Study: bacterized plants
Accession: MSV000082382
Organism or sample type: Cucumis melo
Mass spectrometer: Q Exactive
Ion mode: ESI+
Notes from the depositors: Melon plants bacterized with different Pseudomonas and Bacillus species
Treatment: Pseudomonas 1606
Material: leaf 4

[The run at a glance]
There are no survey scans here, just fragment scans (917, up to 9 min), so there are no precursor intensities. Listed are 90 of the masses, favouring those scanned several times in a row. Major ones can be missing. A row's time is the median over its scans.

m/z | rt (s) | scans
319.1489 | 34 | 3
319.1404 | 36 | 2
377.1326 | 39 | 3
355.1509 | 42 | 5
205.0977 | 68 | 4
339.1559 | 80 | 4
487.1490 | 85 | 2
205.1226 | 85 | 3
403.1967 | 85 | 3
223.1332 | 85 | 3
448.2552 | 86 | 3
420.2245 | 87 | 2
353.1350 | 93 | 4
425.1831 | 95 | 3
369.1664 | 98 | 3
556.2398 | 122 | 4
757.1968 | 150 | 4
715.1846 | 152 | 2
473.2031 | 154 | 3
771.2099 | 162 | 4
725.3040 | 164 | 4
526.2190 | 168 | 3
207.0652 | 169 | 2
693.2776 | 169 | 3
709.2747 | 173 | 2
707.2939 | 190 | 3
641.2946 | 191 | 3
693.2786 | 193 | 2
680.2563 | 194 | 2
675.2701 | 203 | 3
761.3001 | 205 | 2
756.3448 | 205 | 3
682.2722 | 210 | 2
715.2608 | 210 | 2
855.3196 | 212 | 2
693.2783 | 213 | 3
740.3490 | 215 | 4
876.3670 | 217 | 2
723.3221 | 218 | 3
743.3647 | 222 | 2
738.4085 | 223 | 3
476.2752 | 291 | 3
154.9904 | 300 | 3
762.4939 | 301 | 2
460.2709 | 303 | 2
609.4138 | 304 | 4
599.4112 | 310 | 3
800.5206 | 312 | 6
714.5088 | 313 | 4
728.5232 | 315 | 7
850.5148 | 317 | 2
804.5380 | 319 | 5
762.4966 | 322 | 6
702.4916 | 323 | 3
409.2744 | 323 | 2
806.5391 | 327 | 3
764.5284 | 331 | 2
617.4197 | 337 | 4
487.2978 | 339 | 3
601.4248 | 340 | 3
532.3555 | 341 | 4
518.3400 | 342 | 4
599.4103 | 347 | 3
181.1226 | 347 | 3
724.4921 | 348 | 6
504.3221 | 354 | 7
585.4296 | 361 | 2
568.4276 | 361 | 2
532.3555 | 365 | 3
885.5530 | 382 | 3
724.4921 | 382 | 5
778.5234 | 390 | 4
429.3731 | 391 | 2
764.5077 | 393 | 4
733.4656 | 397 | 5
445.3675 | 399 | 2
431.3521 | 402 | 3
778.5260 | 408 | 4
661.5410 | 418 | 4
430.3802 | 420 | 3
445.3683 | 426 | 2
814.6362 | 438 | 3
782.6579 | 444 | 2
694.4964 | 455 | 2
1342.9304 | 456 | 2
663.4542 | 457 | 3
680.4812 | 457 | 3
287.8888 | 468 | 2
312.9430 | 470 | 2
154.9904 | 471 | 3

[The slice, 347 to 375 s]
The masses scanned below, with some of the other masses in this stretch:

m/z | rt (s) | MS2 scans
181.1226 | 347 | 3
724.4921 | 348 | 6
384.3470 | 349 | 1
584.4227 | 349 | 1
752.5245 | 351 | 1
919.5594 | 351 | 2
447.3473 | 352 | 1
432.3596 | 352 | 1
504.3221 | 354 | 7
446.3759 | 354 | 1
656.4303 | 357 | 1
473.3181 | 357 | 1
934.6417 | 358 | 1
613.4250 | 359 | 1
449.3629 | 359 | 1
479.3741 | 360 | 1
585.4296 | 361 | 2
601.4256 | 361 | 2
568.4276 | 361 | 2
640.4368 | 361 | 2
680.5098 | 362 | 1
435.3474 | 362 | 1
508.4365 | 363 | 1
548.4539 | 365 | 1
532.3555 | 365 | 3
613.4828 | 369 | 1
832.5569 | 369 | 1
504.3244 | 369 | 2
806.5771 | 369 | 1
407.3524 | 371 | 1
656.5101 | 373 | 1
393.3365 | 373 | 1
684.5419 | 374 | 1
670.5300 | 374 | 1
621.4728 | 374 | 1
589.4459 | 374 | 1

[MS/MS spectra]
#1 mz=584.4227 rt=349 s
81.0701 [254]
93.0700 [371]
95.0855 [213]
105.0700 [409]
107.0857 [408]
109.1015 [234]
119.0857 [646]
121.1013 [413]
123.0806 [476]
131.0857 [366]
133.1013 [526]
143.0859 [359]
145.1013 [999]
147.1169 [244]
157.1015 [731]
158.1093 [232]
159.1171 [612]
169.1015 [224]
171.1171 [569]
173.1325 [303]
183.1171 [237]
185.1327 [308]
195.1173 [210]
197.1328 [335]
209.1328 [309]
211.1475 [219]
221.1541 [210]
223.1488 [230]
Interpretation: Low-mass fragments fit 173.1325 C13H17+, 171.1171 C13H15+, 169.1015 C13H13+, 159.1171 C12H15+, 157.1015 C12H13+, 147.1169 C11H15+, 145.1013 C11H13+, 143.0859 C11H11+, 133.1013 C10H13+, 131.0857 C10H11+, 123.0806 C8H11O+, 121.1013 C9H13+, 119.0857 C9H11+, 109.1015 C8H13+, 107.0857 C8H11+, 105.0700 C8H9+, 95.0855 C7H11+, 93.0700 C7H9+, 81.0701 C6H9+. Tentative formulas, best first: C36H59NO3P+ 0.09. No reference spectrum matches.

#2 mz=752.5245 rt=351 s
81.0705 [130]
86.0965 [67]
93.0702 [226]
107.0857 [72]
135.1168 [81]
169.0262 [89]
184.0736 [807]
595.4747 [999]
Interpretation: Level 3: PC 34:5 | C42H74NO8P | [M+H]+.
Assigned peaks:
  81.0705 C6H9+
  86.0965 C5H12N+
  93.0702 C7H9+
  107.0857 C8H11+
  135.1168 C10H15+
  169.0262 C4H10O5P+
  184.0736 C5H15NO4P+
  595.4747 C39H63O4+

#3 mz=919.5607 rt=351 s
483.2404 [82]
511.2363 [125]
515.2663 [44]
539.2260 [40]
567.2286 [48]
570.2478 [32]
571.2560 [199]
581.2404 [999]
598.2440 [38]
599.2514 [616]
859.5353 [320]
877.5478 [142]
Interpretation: Ion formula probably C55H75N4O8+.
Assigned peaks:
  483.2404 C29H31N4O3+
  571.2560 C32H35N4O6+
  581.2404 C33H33N4O6+
  599.2514 C33H35N4O7+
  859.5353 C53H71N4O6+ loss of C2H4O2
  877.5478 C53H73N4O7+ loss of C2H2O

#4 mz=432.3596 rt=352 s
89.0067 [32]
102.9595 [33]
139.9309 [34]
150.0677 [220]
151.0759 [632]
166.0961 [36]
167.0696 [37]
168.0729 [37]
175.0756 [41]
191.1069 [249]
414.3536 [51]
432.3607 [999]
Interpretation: Low-mass fragments fit 151.0759 C9H11O2+. Tentative formulas, best first: C26H46N3O2+ 0.48. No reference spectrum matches.

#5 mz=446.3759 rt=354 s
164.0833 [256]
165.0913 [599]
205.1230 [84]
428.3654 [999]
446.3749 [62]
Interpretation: Mass differences fit H2O to 428.3654. Tentative formulas, best first: C27H48N3O2+ 0.64. If right, neutral C27H47N3O2, [M+H]+. Under C27H48N3O2+: fragments: 428.3654 C27H46N3O+, 205.1230 C13H17O2+, 165.0913 C10H13O2+. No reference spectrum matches.

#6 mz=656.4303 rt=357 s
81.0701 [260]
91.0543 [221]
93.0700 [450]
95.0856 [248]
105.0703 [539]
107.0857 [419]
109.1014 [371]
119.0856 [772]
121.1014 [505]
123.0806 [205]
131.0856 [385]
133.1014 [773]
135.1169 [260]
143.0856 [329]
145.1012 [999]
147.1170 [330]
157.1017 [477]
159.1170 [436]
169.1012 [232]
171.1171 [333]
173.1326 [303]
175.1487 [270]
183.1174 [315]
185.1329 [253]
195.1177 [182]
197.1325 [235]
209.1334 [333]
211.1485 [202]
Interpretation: Low-mass fragments fit 173.1326 C13H17+, 171.1171 C13H15+, 169.1012 C13H13+, 159.1170 C12H15+, 157.1017 C12H13+, 147.1170 C11H15+, 145.1012 C11H13+, 143.0856 C11H11+, 135.1169 C10H15+, 133.1014 C10H13+, 131.0856 C10H11+, 123.0806 C8H11O+, 121.1014 C9H13+, 119.0856 C9H11+, 109.1014 C8H13+, 107.0857 C8H11+, 105.0703 C8H9+, 95.0856 C7H11+, 93.0700 C7H9+, 91.0543 C7H7+, 81.0701 C6H9+. Commonly read as 91.0543 (benzyl or tropylium), though other structures fit. Tentative formulas, best first: C35H63NO8P+ 0.33. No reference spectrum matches.

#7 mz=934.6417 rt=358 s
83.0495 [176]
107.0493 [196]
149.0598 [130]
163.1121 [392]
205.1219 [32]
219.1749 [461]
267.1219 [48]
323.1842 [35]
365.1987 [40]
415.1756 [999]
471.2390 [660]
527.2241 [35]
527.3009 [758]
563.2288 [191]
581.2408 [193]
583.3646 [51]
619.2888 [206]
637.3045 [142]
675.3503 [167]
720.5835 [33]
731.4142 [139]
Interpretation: Likely CC(C)(C)c1cc(CCC(=O)OCC(CO)(COC(=O)CCc2cc(C(C)(C)C)c(O)c(C(C)(C)C)c2)COC(=O)CCc2cc(C(C)(C)C)c(O)c(C(C)(C)C)c2)cc(C(C)(C)C)c1O (C56H84O10, [M+NH4]+).
Ranked candidates for C56H84O10 [M+NH4]+:
  74% CC(C)(C)c1cc(CCC(=O)OCC(CO)(COC(=O)CCc2cc(C(C)(C)C)c(O)c(C(C)(C)C)c2)COC(=O)CCc2cc(C(C)(C)C)c(O)c(C(C)(C)C)c2)cc(C(C)(C)C)c1O
  26% other
Assigned peaks:
  83.0495 C5H7O+
  107.0493 C7H7O+ hydroxybenzyl
  149.0598 C9H9O2+
  163.1121 C11H15O+
  219.1749 C15H23O+
  267.1219 C14H19O5+
  415.1756 C23H27O7+
  471.2390 C27H35O7+
  527.3009 C31H43O7+
  581.2408 C32H37O10+
  583.3646 C35H51O7+

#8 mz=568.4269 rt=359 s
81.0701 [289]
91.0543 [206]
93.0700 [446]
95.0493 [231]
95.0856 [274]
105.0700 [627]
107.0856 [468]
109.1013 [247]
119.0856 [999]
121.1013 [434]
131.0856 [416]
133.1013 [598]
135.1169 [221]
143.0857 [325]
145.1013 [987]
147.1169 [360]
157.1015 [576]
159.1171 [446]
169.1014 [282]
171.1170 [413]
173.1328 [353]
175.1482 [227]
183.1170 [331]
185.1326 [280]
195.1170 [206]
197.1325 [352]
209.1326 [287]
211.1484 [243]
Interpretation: Low-mass fragments fit 173.1328 C13H17+, 171.1170 C13H15+, 169.1014 C13H13+, 159.1171 C12H15+, 157.1015 C12H13+, 147.1169 C11H15+, 145.1013 C11H13+, 143.0857 C11H11+, 135.1169 C10H15+, 133.1013 C10H13+, 131.0856 C10H11+, 121.1013 C9H13+, 119.0856 C9H11+, 109.1013 C8H13+, 107.0856 C8H11+, 105.0700 C8H9+, 95.0856 C7H11+, 95.0493 C6H7O+, 93.0700 C7H9+, 91.0543 C7H7+, 81.0701 C6H9+. Commonly read as 91.0543 (benzyl or tropylium), though other structures fit. Tentative formulas, best first: C38H54N3O+ 0.36. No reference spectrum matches.

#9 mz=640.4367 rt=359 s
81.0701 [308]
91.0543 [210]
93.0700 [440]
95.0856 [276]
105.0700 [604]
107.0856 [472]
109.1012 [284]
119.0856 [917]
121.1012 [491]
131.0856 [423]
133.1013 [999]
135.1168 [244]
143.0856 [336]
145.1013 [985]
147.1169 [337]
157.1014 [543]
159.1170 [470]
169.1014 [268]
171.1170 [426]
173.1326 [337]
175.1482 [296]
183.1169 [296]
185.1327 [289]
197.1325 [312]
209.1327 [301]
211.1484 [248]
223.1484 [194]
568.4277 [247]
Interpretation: Ion formula probably C42H58NO4+.
Assigned peaks:
  81.0701 C6H9+
  91.0543 C7H7+
  93.0700 C7H9+
  95.0856 C7H11+
  105.0700 C8H9+
  107.0856 C8H11+
  109.1012 C8H13+
  119.0856 C9H11+
  121.1012 C9H13+
  131.0856 C10H11+
  133.1013 C10H13+
  135.1168 C10H15+
  143.0856 C11H11+
  145.1013 C11H13+
  147.1169 C11H15+
  157.1014 C12H13+
  159.1170 C12H15+
  169.1014 C13H13+
  171.1170 C13H15+
  173.1326 C13H17+
  175.1482 C13H19+
  183.1169 C14H15+
  185.1327 C14H17+
  197.1325 C15H17+
  209.1327 C16H17+
  211.1484 C16H19+
  223.1484 C17H19+
  568.4277 C40H56O2+•

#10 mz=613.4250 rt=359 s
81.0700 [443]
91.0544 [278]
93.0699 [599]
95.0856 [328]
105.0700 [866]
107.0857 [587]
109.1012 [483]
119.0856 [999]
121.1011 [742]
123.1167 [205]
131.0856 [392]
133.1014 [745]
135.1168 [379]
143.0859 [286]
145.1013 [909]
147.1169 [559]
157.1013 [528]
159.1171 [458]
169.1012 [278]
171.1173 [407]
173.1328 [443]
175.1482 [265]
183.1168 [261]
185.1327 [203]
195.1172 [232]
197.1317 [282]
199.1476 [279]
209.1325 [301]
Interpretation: Ion formula probably C41H57O4+.
Assigned peaks:
  81.0700 C6H9+
  91.0544 C7H7+
  93.0699 C7H9+
  95.0856 C7H11+
  105.0700 C8H9+
  107.0857 C8H11+
  109.1012 C8H13+
  119.0856 C9H11+
  121.1011 C9H13+
  123.1167 C9H15+
  131.0856 C10H11+
  133.1014 C10H13+
  135.1168 C10H15+
  143.0859 C11H11+
  145.1013 C11H13+
  147.1169 C11H15+
  157.1013 C12H13+
  159.1171 C12H15+
  169.1012 C13H13+
  171.1173 C13H15+
  173.1328 C13H17+
  175.1482 C13H19+
  183.1168 C14H15+
  185.1327 C14H17+
  195.1172 C15H15+
  197.1317 C15H17+
  199.1476 C15H19+
  209.1325 C16H17+

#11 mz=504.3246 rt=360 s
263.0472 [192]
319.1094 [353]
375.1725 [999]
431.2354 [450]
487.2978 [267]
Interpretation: Tentatively CC(C)(C)c1cc2c(c(C(C)(C)C)c1)OP(=O)(O)Oc1c(cc(C(C)(C)C)cc1C(C)(C)C)C2 (C29H43O4P, [M+NH4]+).
Ranked candidates for C29H43O4P [M+NH4]+:
  63% CC(C)(C)c1cc2c(c(C(C)(C)C)c1)OP(=O)(O)Oc1c(cc(C(C)(C)C)cc1C(C)(C)C)C2
  37% other
Assigned peaks:
  263.0472 C13H12O4P+
  319.1094 C17H20O4P+ loss of C12H27N
  375.1725 C21H28O4P+ loss of C8H19N
  431.2354 C25H36O4P+ loss of C4H11N
  487.2978 C29H44O4P+ loss of NH3

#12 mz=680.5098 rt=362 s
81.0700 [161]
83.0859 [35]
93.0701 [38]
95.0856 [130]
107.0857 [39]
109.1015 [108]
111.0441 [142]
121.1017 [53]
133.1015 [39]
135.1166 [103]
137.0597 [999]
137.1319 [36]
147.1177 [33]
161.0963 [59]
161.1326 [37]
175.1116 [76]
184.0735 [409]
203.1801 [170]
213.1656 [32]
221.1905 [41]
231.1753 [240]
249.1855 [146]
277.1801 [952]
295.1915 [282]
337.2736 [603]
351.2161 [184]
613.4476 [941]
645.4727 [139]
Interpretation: Mass differences fit H2O + NH3 to 645.4727. Tentative formulas, best first: C39H70NO8+ 0.83. If right, neutral C39H69NO8, [M+H]+. Under C39H70NO8+: assigned ions: 645.4727 C39H65O7+, 613.4476 C38H61O6+, 351.2161 C20H31O5+, 337.2736 C21H37O3+, 295.1915 C17H27O4+, 277.1801 C17H25O3+, 249.1855 C16H25O2+, 231.1753 C16H23O+, 221.1905 C15H25O+, 203.1801 C15H23+, 175.1116 C12H15O+, 161.0963 C11H13O+, 137.0597 C8H9O2+, 135.1166 C10H15+, 121.1017 C9H13+, 111.0441 C6H7O2+, 109.1015 C8H13+, 95.0856 C7H11+, 81.0700 C6H9+. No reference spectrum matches.

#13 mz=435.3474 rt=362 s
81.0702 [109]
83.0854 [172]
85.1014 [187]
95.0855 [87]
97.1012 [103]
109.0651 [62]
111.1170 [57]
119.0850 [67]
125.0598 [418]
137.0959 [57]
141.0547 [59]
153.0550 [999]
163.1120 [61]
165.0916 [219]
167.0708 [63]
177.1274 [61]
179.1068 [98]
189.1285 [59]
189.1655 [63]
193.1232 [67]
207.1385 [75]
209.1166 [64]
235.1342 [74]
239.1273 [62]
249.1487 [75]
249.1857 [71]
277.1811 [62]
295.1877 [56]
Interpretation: Composition C27H47O4+; not identified further.
Assigned peaks:
  81.0702 C6H9+
  83.0854 C6H11+
  85.1014 C6H13+
  95.0855 C7H11+
  97.1012 C7H13+
  109.0651 C7H9O+
  111.1170 C8H15+
  119.0850 C9H11+
  125.0598 C7H9O2+
  137.0959 C9H13O+
  141.0547 C7H9O3+
  153.0550 C8H9O3+
  163.1120 C11H15O+
  165.0916 C10H13O2+
  167.0708 C9H11O3+
  177.1274 C12H17O+
  179.1068 C11H15O2+
  189.1285 C13H17O+
  193.1232 C12H17O2+
  207.1385 C13H19O2+
  209.1166 C12H17O3+
  239.1273 C13H19O4+ loss of C14H28
  249.1487 C15H21O3+ loss of C12H26O
  249.1857 C16H25O2+ loss of C11H22O2
  277.1811 C17H25O3+ loss of C10H22O

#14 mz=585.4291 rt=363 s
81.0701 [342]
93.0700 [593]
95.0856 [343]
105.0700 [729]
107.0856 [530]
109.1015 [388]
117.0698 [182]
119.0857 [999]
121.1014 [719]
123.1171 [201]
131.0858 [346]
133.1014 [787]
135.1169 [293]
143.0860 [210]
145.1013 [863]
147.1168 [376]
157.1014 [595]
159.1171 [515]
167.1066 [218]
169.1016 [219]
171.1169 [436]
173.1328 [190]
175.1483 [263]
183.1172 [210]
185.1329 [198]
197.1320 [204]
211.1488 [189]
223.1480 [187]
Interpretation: Tentatively Antheraxanthin, CC(C=CC=C(C)C=CC1=C(C)CC(O)CC1(C)C)=CC=CC=C(C)C=CC=C(C)C=CC12OC1(C)CC(O)CC2(C)C (C40H56O3, [M+H]+).
Ranked candidates for C40H56O3 [M+H]+:
  52% Antheraxanthin, CC(C=CC=C(C)C=CC1=C(C)CC(O)CC1(C)C)=CC=CC=C(C)C=CC=C(C)C=CC12OC1(C)CC(O)CC2(C)C
  14% Flavoxanthin, CC(C=CC=C(C)C=CC1C(C)=CC(O)CC1(C)C)=CC=CC=C(C)C=CC=C(C)C1C=C2C(C)(C)CC(O)CC2(C)O1
  7% CC(C=CC=C(C)C=CC1C(C)=CC(O)CC1(C)C)=CC=CC=C(C)C=CC=C(C)C=CC1(O)C(C)=CC(O)CC1(C)C
  27% other
Assigned peaks:
  81.0701 C6H9+
  93.0700 C7H9+
  95.0856 C7H11+
  105.0700 C8H9+
  107.0856 C8H11+
  109.1015 C8H13+
  117.0698 C9H9+
  119.0857 C9H11+
  121.1014 C9H13+
  123.1171 C9H15+
  131.0858 C10H11+
  133.1014 C10H13+
  135.1169 C10H15+
  143.0860 C11H11+
  145.1013 C11H13+
  147.1168 C11H15+
  157.1014 C12H13+
  159.1171 C12H15+
  167.1066 C10H15O2+
  169.1016 C13H13+
  171.1169 C13H15+
  173.1328 C13H17+
  175.1483 C13H19+
  183.1172 C14H15+
  185.1329 C14H17+
  197.1320 C15H17+
  211.1488 C16H19+
  223.1480 C17H19+

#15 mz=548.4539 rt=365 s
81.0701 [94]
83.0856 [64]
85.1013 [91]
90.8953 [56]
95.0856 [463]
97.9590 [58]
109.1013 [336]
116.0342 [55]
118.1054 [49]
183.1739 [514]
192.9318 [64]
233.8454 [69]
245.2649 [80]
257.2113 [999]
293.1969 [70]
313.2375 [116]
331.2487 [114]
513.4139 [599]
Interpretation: C30H62NO7+; most likely C30H58O7 as [M+NH4]+. No structure assigned.
Ranked candidates for C30H58O7 [M+NH4]+:
  8% CCCCCCCCCCCC(=O)OCC(O)COCC(O)COC(=O)CCCCCCCCCCC
  6% CCCCCCCCCCCC(=O)OC(CO)COCC(CO)OC(=O)CCCCCCCCCCC
  5% CCCCCCCCCCCC(=O)OCC(O)COCC(CO)OC(=O)CCCCCCCCCCC
  4% CC(C)CCCCCCCCC(=O)OCC(O)COCC(O)COC(=O)CCCCCCCCC(C)C (in silico)
  77% other
Assigned peaks:
  81.0701 C6H9+
  83.0856 C6H11+
  85.1013 C6H13+
  95.0856 C7H11+
  109.1013 C8H13+
  183.1739 C12H23O+
  257.2113 C15H29O3+
  293.1969 C14H29O6+
  331.2487 C18H35O5+
  513.4139 C30H57O6+ loss of H2O + NH3

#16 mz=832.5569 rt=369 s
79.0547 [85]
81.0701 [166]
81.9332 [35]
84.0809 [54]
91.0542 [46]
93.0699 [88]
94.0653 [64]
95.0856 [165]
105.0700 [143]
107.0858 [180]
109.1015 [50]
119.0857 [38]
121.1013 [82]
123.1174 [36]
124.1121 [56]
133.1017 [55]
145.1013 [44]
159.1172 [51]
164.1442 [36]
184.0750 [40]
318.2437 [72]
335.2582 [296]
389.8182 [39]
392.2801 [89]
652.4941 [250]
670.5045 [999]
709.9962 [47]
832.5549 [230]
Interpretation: Mass differences fit C6H10O5 to 670.5045, C6H12O6 to 652.4941. Low-mass fragments fit 159.1172 C12H15+, 133.1017 C10H13+, 124.1121 C8H14N+, 121.1013 C9H13+, 109.1015 C8H13+, 107.0858 C8H11+, 105.0700 C8H9+, 95.0856 C7H11+, 94.0653 C6H8N+, 93.0699 C7H9+, 84.0809 C5H10N+, 81.0701 C6H9+, 79.0547 C6H7+. No confident formula. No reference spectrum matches.

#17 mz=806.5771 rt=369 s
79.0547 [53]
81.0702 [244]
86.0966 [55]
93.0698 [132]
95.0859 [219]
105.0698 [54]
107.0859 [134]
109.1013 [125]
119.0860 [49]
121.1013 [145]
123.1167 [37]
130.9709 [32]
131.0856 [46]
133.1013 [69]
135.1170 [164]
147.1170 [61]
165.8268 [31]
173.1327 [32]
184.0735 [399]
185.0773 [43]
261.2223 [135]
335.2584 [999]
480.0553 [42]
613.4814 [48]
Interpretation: Low-mass fragments fit 147.1170 C11H15+, 135.1170 C10H15+, 133.1013 C10H13+, 121.1013 C9H13+, 109.1013 C8H13+, 107.0859 C8H11+, 105.0698 C8H9+, 95.0859 C7H11+, 93.0698 C7H9+, 86.0966 C5H12N+, 81.0702 C6H9+, 79.0547 C6H7+. No confident formula. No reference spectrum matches.

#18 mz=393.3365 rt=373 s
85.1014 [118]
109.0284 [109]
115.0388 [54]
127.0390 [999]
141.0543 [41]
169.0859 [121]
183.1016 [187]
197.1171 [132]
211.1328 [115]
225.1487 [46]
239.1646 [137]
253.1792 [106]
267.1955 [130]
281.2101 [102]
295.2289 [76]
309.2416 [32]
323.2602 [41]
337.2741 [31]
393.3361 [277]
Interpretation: Low-mass fragments fit 127.0390 C6H7O3+, 115.0388 C5H7O3+, 109.0284 C6H5O2+, 85.1014 C6H13+. No confident formula. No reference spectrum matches.

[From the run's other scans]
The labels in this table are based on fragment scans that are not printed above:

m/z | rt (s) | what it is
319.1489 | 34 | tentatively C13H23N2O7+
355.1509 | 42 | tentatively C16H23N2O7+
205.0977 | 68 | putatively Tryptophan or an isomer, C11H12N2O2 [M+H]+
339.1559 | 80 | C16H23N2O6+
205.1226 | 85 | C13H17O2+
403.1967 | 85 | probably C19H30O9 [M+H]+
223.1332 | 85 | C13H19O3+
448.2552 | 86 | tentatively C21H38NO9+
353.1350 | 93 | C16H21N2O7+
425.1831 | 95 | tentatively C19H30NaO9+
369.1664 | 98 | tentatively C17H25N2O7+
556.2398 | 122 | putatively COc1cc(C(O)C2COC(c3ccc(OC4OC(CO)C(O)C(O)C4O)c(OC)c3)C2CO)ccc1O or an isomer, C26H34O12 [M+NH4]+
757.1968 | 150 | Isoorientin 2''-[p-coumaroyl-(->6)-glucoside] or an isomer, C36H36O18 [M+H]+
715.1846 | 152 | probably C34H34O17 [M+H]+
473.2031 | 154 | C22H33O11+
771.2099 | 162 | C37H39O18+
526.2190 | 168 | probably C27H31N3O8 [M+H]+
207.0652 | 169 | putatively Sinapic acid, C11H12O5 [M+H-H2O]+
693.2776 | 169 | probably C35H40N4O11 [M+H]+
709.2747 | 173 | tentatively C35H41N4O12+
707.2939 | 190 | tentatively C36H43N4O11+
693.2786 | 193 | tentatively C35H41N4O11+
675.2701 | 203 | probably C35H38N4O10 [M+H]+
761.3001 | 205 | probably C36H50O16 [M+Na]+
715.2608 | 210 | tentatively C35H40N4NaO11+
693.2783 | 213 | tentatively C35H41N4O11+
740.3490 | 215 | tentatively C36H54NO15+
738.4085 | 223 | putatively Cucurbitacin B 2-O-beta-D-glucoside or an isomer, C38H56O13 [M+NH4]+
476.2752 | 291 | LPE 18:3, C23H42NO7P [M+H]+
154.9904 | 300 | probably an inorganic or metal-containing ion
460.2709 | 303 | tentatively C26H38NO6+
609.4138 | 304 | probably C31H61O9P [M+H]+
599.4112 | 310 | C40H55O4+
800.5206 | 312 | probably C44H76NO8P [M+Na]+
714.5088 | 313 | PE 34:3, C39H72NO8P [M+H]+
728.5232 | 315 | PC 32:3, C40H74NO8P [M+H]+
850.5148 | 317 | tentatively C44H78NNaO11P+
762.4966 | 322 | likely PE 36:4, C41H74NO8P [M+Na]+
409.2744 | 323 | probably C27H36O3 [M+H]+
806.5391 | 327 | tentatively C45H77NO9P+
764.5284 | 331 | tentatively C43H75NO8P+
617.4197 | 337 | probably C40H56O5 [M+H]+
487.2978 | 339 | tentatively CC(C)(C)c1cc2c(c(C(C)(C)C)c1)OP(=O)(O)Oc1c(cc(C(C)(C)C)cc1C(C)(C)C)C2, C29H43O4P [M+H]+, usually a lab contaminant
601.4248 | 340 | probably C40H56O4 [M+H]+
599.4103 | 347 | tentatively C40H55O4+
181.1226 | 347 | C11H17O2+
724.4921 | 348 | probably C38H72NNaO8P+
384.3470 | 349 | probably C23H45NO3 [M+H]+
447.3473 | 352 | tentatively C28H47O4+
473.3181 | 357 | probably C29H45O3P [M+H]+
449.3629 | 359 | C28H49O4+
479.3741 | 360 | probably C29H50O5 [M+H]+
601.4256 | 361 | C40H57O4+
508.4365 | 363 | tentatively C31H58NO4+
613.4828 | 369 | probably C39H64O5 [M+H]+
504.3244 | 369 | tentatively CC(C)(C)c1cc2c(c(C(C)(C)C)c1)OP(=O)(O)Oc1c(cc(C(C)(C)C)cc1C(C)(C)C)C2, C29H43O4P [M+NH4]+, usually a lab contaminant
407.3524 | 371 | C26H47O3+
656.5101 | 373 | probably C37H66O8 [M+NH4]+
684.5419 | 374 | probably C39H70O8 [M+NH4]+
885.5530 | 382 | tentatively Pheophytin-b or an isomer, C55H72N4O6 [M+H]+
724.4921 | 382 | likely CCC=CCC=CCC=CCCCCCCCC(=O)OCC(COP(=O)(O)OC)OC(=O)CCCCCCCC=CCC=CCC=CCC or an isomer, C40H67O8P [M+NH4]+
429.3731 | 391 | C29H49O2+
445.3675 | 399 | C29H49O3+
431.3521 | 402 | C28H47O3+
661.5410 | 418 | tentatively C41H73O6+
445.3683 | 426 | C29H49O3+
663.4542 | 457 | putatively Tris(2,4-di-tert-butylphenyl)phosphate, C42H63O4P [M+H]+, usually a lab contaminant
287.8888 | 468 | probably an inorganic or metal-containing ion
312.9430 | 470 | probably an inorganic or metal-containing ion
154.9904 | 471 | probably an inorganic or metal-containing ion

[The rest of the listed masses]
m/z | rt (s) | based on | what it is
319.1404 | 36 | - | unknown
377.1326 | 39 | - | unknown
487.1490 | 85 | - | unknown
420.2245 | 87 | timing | probably [M+NH4]+ of the molecule that gives 403.1967 (C19H30O9)
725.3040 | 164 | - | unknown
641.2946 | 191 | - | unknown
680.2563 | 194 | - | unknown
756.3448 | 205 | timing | probably [M+NH4]+ of the molecule that gives 761.3001 (C36H50O16)
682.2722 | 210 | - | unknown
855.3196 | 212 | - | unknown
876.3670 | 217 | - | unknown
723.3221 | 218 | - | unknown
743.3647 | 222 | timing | probably [M+Na]+ of the molecule that gives 738.4085 (putatively Cucurbitacin B 2-O-beta-D-glucoside or an isomer)
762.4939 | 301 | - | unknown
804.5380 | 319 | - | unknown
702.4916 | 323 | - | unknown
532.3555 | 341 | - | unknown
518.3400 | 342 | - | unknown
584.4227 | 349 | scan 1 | unknown
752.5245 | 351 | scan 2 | PC 34:5, C42H74NO8P [M+H]+
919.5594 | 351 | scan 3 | tentatively C55H75N4O8+
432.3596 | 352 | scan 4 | unknown
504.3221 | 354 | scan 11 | tentatively CC(C)(C)c1cc2c(c(C(C)(C)C)c1)OP(=O)(O)Oc1c(cc(C(C)(C)C)cc1C(C)(C)C)C2, C29H43O4P [M+NH4]+, usually a lab contaminant
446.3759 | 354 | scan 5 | unknown
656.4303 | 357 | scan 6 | unknown
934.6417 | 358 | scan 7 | likely CC(C)(C)c1cc(CCC(=O)OCC(CO)(COC(=O)CCc2cc(C(C)(C)C)c(O)c(C(C)(C)C)c2)COC(=O)CCc2cc(C(C)(C)C)c(O)c(C(C)(C)C)c2)cc(C(C)(C)C)c1O, C56H84O10 [M+NH4]+, usually a lab contaminant
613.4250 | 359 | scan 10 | tentatively C41H57O4+
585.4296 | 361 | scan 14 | tentatively Antheraxanthin, C40H56O3 [M+H]+
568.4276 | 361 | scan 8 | unknown
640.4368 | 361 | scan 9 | tentatively C42H58NO4+
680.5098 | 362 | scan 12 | unknown
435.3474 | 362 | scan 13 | C27H47O4+
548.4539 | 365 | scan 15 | probably C30H58O7 [M+NH4]+
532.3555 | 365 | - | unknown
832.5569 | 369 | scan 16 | unknown
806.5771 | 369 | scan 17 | unknown
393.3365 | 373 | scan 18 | unknown
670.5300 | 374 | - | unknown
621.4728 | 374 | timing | probably [M+H-H2O]+ of the molecule that gives 656.5101 (C37H66O8)
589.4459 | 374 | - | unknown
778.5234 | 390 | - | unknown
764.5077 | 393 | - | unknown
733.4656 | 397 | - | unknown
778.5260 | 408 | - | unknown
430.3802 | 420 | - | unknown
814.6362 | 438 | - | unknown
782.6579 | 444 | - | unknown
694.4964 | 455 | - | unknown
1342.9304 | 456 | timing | probably [2M+NH4]+ of the molecule that gives 663.4542 (putatively Tris(2,4-di-tert-butylphenyl)phosphate), usually a lab contaminant
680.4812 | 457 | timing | probably [M+NH4]+ of the molecule that gives 663.4542 (putatively Tris(2,4-di-tert-butylphenyl)phosphate), usually a lab contaminant

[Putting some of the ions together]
- At 85 s, 2 masses probably come from one molecule, C19H30O9: 403.1967 [M+H]+ and 420.2245 [M+NH4]+.
- At 205 s, 2 masses probably come from one molecule, C36H50O16: 761.3001 [M+Na]+ and 756.3448 [M+NH4]+.
- At 223 s, 2 masses probably come from one molecule, putatively Cucurbitacin B 2-O-beta-D-glucoside or an isomer (C38H56O13): 738.4085 [M+NH4]+ and 743.3647 [M+Na]+.
- At 373 s, 2 masses probably come from one molecule, C37H66O8: 656.5101 [M+NH4]+ and 621.4728 [M+H-H2O]+.
- At 457 s, 3 masses probably come from one molecule, putatively Tris(2,4-di-tert-butylphenyl)phosphate (C42H63O4P), usually a lab contaminant: 663.4542 [M+H]+, 680.4812 [M+NH4]+ and 1342.9304 [2M+NH4]+.